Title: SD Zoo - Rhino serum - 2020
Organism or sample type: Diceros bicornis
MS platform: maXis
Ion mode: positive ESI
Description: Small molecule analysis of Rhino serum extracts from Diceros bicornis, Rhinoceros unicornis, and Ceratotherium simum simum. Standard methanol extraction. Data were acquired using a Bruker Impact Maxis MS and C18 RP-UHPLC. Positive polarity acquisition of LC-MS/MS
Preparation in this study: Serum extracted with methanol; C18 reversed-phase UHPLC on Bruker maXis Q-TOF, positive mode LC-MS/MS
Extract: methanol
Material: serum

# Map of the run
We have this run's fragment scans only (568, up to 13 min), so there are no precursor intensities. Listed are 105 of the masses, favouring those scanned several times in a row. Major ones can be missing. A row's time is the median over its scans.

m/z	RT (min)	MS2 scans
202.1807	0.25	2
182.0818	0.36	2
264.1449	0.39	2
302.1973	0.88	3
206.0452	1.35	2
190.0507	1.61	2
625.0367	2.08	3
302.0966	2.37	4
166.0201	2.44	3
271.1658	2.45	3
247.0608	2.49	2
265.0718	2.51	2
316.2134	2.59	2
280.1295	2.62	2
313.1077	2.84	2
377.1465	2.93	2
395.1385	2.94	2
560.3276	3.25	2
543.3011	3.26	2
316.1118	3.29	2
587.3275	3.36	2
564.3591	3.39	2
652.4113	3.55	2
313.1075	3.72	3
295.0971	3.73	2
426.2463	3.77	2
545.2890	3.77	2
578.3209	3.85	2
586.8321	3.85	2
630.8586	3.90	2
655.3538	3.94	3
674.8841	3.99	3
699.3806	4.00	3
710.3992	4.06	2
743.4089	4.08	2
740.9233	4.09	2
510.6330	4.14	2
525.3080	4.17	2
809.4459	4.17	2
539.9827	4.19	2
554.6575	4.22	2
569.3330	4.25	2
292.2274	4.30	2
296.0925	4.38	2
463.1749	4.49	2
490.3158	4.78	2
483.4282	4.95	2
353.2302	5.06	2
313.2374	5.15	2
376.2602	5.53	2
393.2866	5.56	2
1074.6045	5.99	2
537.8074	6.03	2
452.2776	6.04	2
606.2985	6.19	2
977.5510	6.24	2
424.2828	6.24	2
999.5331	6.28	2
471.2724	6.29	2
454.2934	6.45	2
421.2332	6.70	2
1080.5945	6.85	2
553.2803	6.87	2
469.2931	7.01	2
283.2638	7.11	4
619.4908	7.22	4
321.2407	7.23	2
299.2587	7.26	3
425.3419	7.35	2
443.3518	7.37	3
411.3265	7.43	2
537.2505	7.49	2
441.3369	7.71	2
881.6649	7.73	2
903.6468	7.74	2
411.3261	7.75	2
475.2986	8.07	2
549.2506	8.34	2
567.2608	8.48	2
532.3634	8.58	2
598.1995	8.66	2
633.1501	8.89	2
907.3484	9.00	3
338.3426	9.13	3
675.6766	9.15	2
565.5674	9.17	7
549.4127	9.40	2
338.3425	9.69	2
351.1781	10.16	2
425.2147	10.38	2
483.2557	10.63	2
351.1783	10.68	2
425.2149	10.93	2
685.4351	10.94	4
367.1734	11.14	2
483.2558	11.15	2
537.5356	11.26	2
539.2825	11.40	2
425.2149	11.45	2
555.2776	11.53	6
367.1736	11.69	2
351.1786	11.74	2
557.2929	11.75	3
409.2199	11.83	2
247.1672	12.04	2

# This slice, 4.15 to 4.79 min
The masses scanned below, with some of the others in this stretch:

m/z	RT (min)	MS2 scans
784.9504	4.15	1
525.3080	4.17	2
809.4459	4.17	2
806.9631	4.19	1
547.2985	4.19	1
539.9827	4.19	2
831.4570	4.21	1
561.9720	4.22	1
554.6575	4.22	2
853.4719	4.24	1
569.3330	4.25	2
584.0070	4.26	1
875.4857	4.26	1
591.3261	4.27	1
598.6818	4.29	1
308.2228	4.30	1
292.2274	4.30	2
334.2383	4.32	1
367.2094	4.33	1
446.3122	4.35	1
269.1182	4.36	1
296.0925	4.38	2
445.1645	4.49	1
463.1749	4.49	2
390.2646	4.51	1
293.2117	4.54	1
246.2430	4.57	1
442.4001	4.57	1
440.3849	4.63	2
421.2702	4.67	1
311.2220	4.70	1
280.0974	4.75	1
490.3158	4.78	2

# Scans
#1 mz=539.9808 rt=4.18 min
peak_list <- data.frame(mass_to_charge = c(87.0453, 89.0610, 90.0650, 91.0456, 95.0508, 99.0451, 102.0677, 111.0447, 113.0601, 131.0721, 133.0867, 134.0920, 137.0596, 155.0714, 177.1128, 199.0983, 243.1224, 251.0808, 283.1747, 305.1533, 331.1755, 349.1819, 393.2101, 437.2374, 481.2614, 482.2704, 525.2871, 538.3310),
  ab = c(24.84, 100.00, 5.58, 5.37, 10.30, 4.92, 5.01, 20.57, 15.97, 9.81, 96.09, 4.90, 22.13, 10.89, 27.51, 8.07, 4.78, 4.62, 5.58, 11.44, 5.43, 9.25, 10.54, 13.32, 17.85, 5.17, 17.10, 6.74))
Fragments with one fitting formula: 155.0714 C8H11O3+, 133.0867 C6H13O3+, 89.0610 C4H9O2+, 87.0453 C4H7O2+. No confident formula. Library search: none.

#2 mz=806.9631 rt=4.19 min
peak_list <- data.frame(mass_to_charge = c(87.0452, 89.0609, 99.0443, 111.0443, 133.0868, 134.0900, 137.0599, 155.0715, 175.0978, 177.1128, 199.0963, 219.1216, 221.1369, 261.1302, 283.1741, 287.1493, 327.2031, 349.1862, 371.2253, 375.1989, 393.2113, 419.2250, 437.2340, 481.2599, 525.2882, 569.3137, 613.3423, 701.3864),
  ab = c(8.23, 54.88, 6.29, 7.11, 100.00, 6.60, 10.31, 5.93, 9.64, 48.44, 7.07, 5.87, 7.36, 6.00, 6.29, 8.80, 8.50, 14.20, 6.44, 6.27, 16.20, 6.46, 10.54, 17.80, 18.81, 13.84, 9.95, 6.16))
Fragments with one fitting formula: 155.0715 C8H11O3+, 133.0868 C6H13O3+, 89.0609 C4H9O2+, 87.0452 C4H7O2+. No confident formula. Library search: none.

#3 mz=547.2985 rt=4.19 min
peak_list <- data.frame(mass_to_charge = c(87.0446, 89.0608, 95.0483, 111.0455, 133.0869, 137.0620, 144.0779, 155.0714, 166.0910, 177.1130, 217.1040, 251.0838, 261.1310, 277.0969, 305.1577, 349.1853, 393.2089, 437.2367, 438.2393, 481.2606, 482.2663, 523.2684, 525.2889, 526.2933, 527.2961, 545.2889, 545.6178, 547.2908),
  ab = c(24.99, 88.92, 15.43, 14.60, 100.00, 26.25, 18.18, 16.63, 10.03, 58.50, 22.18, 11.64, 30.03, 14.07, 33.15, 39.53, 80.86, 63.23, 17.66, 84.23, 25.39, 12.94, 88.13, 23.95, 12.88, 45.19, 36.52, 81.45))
Precursor loses HF to 527.2961. Fragments with one fitting formula: 155.0714 C8H11O3+, 133.0869 C6H13O3+, 111.0455 C6H7O2+, 89.0608 C4H9O2+, 87.0446 C4H7O2+. No confident formula. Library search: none.

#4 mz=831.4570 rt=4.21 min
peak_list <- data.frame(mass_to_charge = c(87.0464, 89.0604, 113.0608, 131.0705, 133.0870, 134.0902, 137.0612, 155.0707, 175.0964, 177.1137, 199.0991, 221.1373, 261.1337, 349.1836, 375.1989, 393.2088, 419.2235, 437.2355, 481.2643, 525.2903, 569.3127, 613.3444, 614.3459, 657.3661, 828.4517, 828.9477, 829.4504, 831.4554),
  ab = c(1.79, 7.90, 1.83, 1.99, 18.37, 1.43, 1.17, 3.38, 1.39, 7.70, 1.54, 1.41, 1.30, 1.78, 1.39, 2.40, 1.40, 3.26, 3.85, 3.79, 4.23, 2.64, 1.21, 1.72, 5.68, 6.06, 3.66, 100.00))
Fragments with one fitting formula: 137.0612 C8H9O2+, 133.0870 C6H13O3+, 113.0608 C6H9O2+, 89.0604 C4H9O2+. No confident formula. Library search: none.

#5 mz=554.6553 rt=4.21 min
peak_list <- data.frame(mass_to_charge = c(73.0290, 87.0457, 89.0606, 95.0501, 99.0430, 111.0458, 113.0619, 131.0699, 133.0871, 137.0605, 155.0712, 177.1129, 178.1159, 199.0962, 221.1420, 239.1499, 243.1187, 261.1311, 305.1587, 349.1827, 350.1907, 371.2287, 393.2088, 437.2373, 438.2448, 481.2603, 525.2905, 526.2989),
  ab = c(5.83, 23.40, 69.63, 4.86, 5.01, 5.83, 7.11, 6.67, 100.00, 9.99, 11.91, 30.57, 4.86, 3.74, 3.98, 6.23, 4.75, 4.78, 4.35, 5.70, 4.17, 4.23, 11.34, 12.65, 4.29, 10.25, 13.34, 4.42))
Fragments with one fitting formula: 155.0712 C8H11O3+, 133.0871 C6H13O3+, 89.0606 C4H9O2+, 73.0290 C3H5O2+. No confident formula. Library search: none.

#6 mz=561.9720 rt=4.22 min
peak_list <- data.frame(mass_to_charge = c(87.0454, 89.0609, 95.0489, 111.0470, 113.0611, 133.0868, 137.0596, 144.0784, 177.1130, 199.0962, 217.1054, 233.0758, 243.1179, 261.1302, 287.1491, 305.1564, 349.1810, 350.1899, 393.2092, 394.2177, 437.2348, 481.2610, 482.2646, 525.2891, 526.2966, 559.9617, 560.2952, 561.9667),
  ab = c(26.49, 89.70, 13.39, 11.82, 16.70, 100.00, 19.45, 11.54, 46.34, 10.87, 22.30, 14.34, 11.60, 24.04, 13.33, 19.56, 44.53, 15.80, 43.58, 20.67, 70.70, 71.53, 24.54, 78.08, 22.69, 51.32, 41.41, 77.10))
Fragments with one fitting formula: 133.0868 C6H13O3+, 113.0611 C6H9O2+, 89.0609 C4H9O2+. No confident formula. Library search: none.

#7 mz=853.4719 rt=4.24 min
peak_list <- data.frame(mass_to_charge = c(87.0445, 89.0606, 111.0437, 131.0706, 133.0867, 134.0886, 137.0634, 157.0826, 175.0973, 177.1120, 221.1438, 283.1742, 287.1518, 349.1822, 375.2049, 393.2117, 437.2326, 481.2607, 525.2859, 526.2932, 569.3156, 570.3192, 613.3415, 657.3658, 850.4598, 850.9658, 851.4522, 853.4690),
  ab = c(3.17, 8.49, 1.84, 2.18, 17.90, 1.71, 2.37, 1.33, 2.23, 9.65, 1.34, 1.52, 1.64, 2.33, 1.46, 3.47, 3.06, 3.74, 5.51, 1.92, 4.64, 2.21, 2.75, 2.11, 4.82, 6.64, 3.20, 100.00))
Fragments with one fitting formula: 133.0867 C6H13O3+, 89.0606 C4H9O2+, 87.0445 C4H7O2+. No confident formula. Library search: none.

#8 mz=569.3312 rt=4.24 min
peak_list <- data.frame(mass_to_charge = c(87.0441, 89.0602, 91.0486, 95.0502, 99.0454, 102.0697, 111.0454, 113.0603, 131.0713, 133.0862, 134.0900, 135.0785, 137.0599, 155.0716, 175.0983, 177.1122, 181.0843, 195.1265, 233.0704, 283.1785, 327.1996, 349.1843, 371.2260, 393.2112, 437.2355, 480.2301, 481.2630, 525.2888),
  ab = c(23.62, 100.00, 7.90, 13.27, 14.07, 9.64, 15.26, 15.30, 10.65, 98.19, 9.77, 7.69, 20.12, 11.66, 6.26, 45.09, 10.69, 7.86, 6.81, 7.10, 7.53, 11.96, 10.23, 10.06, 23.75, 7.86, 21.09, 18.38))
Fragments with one fitting formula: 155.0716 C8H11O3+, 131.0713 C6H11O3+, 111.0454 C6H7O2+, 99.0454 C5H7O2+, 95.0502 C6H7O+, 89.0602 C4H9O2+, 87.0441 C4H7O2+. No confident formula. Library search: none.

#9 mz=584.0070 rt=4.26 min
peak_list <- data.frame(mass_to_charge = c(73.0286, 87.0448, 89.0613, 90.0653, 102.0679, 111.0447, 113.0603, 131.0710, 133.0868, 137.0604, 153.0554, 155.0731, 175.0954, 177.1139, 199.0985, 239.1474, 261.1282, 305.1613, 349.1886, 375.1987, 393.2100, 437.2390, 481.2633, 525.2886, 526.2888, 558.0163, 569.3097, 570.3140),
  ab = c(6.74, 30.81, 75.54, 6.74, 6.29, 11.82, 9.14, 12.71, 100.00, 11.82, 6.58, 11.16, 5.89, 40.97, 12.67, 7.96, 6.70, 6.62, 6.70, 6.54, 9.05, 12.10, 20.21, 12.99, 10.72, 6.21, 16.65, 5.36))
Fragments with one fitting formula: 133.0868 C6H13O3+, 131.0710 C6H11O3+, 113.0603 C6H9O2+, 87.0448 C4H7O2+, 73.0286 C3H5O2+. No confident formula. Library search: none.

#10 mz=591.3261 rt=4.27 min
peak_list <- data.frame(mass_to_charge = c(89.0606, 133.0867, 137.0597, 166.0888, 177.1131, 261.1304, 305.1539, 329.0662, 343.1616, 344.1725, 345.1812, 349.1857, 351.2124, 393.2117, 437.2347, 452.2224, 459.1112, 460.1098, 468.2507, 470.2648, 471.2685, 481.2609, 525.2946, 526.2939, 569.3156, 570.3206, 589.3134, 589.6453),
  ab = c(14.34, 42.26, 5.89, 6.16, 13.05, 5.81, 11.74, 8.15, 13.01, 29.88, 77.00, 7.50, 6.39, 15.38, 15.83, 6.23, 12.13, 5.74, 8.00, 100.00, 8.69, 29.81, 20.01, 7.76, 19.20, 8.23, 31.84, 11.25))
Fragments with one fitting formula: 133.0867 C6H13O3+, 89.0606 C4H9O2+. No confident formula. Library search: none.

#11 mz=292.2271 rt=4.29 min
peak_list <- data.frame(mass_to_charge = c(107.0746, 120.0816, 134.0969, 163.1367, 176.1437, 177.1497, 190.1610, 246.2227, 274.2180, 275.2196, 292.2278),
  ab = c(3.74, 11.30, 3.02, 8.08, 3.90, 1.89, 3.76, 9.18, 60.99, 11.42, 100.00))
Ion formula C18H30NO2+; adduct and structure open. (p = 1.00).
Fragment ions:
  120.0816 C8H10N+
  134.0969 C9H12N+
  163.1367 C11H17N+•
  176.1437 C12H18N+
  190.1610 C13H20N+
  246.2227 C17H28N+ (CH2O2 lost)
  274.2180 C18H28NO+ (H2O lost)
  292.2278 precursor

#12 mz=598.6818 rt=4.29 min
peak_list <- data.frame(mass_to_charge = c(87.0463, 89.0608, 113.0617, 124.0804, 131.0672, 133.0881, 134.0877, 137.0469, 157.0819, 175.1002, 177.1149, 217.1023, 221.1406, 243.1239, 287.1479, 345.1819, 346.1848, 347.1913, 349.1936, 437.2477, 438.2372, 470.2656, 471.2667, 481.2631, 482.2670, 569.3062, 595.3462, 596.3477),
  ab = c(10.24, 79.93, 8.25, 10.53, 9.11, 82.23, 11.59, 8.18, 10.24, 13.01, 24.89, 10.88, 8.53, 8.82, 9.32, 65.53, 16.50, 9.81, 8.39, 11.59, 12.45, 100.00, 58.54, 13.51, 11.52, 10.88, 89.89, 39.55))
Fragments with one fitting formula: 89.0608 C4H9O2+. No confident formula. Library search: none.

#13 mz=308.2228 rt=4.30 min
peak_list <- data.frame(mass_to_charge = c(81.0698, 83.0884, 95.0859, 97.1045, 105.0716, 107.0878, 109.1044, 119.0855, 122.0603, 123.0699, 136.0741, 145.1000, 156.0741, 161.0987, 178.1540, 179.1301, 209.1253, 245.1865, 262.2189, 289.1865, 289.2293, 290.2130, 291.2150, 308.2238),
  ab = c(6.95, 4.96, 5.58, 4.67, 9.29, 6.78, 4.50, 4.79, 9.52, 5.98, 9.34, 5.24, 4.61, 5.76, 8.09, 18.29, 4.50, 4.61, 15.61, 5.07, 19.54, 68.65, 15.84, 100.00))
Ion formula C18H30NO3+; adduct and structure open. (p = 0.95).
Fragment ions:
  81.0698 C6H9+
  95.0859 C7H11+
  119.0855 C9H11+
  122.0603 C7H8NO+
  262.2189 C17H28NO+ (CH2O2 lost)
  290.2130 C18H28NO2+ (H2O lost)
  308.2238 precursor
Candidates for C18H29NO3 [M+H]+, with the chance of each:
  0.10 O=C(O)CC1(CN2CC3(CCCCC3)CC2=O)CCCCC1
  0.03 1-hydroxy-12-(5-hydroxy-6-methylpyridin-2-yl)dodecan-6-one, Cc1nc(CCCCCCC(=O)CCCCCO)ccc1O
  0.87 something else

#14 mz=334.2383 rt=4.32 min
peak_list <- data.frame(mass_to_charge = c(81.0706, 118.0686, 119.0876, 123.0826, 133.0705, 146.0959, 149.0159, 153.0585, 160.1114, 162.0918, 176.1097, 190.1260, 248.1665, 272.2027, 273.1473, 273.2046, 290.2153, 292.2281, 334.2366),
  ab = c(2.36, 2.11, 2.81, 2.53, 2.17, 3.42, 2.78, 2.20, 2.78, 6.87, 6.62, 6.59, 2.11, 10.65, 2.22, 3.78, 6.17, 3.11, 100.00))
Precursor loses C2H2O to 292.2281. Fragments with one fitting formula: 81.0706 C6H9+. No confident formula. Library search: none.

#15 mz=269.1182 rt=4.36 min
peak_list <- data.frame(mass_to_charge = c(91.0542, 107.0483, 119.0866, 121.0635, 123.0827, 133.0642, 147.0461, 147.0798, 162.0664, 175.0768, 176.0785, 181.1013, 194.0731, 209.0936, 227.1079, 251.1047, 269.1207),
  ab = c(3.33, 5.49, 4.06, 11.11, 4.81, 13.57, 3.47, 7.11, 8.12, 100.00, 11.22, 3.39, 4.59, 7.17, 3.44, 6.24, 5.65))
Ion formula C17H17O3+; adduct and structure open. This scan alone may not settle the call. (p = 0.98).
Fragment ions:
  119.0866 C9H11+
  175.0768 C11H11O2+ (C6H6O lost)
  269.1207 precursor

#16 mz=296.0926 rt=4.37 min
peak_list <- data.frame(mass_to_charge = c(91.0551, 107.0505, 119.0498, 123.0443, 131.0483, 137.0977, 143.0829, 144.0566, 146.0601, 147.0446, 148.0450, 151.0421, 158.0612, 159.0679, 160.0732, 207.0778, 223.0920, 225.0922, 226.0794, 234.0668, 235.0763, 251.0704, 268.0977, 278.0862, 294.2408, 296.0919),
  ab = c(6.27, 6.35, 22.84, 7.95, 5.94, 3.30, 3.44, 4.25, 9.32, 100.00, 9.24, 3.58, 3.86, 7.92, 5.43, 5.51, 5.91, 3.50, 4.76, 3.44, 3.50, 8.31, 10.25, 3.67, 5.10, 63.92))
Best ion formula, uncertain: C17H14NO4+. (p = 0.87).
Fragment ions:
  91.0551 C7H7+
  107.0505 C7H7O+
  119.0498 C8H7O+
  123.0443 C7H7O2+
  146.0601 C9H8NO+
  147.0446 C9H7O2+
  251.0704 C16H11O3+ (CH3NO lost)
  268.0977 C16H14NO3+ (CO lost)
  296.0919 precursor

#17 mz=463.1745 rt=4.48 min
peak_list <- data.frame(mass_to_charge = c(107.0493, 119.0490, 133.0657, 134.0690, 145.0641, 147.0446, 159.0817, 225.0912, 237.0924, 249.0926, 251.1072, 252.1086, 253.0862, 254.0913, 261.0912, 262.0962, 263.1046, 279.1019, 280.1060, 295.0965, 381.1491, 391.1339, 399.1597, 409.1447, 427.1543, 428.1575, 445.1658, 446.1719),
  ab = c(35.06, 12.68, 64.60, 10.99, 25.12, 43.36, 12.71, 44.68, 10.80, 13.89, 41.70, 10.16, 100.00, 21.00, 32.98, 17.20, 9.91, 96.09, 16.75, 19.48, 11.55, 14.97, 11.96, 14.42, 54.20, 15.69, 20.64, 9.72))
Ion formula C27H27O7+; adduct and structure open. (p = 0.95).
Fragment ions:
  107.0493 C7H7O+
  119.0490 C8H7O+
  133.0657 C9H9O+
  147.0446 C9H7O2+
  159.0817 C11H11O+
  225.0912 C15H13O2+
  237.0924 C16H13O2+
  249.0926 C17H13O2+
  251.1072 C17H15O2+
  253.0862 C16H13O3+
  261.0912 C18H13O2+
  279.1019 C18H15O3+
  295.0965 C18H15O4+
  381.1491 C26H21O3+
  391.1339 C27H19O3+
  399.1597 C26H23O4+ (CH2O2 + H2O lost)
  409.1447 C27H21O4+ (3 H2O lost)
  427.1543 C27H23O5+ (2 H2O lost)
  445.1658 C27H25O6+ (H2O lost)

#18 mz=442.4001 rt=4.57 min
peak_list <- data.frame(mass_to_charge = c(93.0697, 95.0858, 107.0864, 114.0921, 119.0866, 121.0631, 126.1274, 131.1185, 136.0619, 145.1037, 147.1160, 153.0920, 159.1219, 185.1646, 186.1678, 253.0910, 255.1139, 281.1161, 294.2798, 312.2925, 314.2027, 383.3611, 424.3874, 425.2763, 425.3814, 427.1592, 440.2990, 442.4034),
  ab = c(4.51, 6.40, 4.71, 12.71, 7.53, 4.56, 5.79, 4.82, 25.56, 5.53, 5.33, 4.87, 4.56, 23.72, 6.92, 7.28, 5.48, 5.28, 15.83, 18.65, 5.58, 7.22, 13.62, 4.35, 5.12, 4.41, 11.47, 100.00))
Fragments with one fitting formula: 119.0866 C9H11+, 114.0921 C6H12NO+, 107.0864 C8H11+, 95.0858 C7H11+, 93.0697 C7H9+. No confident formula. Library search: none.

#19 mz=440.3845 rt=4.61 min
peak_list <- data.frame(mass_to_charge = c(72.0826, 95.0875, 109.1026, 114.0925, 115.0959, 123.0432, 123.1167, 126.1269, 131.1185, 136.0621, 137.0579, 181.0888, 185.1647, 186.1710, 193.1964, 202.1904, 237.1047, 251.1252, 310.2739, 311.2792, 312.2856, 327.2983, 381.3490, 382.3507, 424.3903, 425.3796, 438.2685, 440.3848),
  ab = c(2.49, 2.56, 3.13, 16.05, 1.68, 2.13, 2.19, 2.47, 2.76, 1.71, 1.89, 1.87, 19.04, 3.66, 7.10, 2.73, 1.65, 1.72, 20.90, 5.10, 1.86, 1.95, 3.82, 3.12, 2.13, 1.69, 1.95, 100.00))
Fragments with one fitting formula: 123.1167 C9H15+, 114.0925 C6H12NO+, 109.1026 C8H13+. No confident formula. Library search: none.

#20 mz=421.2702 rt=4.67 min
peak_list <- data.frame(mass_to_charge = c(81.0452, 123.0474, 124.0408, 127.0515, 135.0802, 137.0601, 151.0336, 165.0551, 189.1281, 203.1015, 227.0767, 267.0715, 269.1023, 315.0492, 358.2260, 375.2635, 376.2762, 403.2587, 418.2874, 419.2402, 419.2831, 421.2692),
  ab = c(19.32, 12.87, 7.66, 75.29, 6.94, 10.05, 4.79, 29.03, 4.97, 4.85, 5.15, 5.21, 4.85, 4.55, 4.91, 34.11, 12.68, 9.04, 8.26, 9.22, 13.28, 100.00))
Fragments with one fitting formula: 124.0408 C6H6NO2+, 81.0452 C4H5N2+. No confident formula. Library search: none.

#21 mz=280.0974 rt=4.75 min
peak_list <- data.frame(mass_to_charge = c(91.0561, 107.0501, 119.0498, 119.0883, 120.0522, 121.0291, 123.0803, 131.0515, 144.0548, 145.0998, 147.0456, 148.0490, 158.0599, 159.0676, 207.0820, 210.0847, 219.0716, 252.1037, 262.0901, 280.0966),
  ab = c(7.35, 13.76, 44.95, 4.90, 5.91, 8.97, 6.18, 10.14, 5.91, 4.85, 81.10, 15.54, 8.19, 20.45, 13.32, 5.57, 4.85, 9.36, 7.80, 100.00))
Best ion formula, uncertain: C17H14NO3+. (p = 0.55).
Fragment ions:
  107.0501 C7H7O+
  119.0498 C8H7O+
  121.0291 C7H5O2+
  147.0456 C9H7O2+
  158.0599 C10H8NO+
  207.0820 C15H11O+ (C2H3NO2 lost)
  252.1037 C16H14NO2+ (CO lost)
  280.0966 precursor

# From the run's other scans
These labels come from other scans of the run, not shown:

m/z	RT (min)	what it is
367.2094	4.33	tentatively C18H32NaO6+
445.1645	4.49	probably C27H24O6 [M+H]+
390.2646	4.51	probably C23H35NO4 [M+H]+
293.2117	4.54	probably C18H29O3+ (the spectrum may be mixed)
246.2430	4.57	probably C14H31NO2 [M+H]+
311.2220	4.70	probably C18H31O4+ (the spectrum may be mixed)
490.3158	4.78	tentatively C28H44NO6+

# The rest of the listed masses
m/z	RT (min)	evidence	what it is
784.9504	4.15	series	likely a PEG-type polymer or detergent, in a series 44.026 Da apart in neutral mass
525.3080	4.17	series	likely a PEG-type polymer or detergent, in a series 44.026 Da apart in neutral mass
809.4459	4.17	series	likely a PEG-type polymer or detergent, in a series 44.026 Da apart in neutral mass
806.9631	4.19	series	likely a PEG-type polymer or detergent, in a series 44.026 Da apart in neutral mass
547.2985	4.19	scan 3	unknown
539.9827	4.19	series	likely a PEG-type polymer or detergent, in a series 44.026 Da apart in neutral mass
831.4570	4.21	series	likely a PEG-type polymer or detergent, in a series 44.026 Da apart in neutral mass
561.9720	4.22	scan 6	unknown
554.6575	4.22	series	likely a PEG-type polymer or detergent, in a series 44.026 Da apart in neutral mass
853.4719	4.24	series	likely a PEG-type polymer or detergent, in a series 44.026 Da apart in neutral mass
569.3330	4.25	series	likely a PEG-type polymer or detergent, in a series 44.026 Da apart in neutral mass
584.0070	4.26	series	likely a PEG-type polymer or detergent, in a series 44.026 Da apart in neutral mass
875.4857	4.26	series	likely a PEG-type polymer or detergent, in a series 44.026 Da apart in neutral mass
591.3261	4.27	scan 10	unknown
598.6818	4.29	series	likely a PEG-type polymer or detergent, in a series 44.026 Da apart in neutral mass
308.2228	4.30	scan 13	C18H30NO3+
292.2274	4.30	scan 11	C18H30NO2+
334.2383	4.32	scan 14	unknown
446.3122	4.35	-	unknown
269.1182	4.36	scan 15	probably C17H17O3+
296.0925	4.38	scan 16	tentatively C17H14NO4+
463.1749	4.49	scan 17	C27H27O7+
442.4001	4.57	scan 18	unknown
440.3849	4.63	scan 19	unknown
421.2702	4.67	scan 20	unknown
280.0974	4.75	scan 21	tentatively C17H14NO3+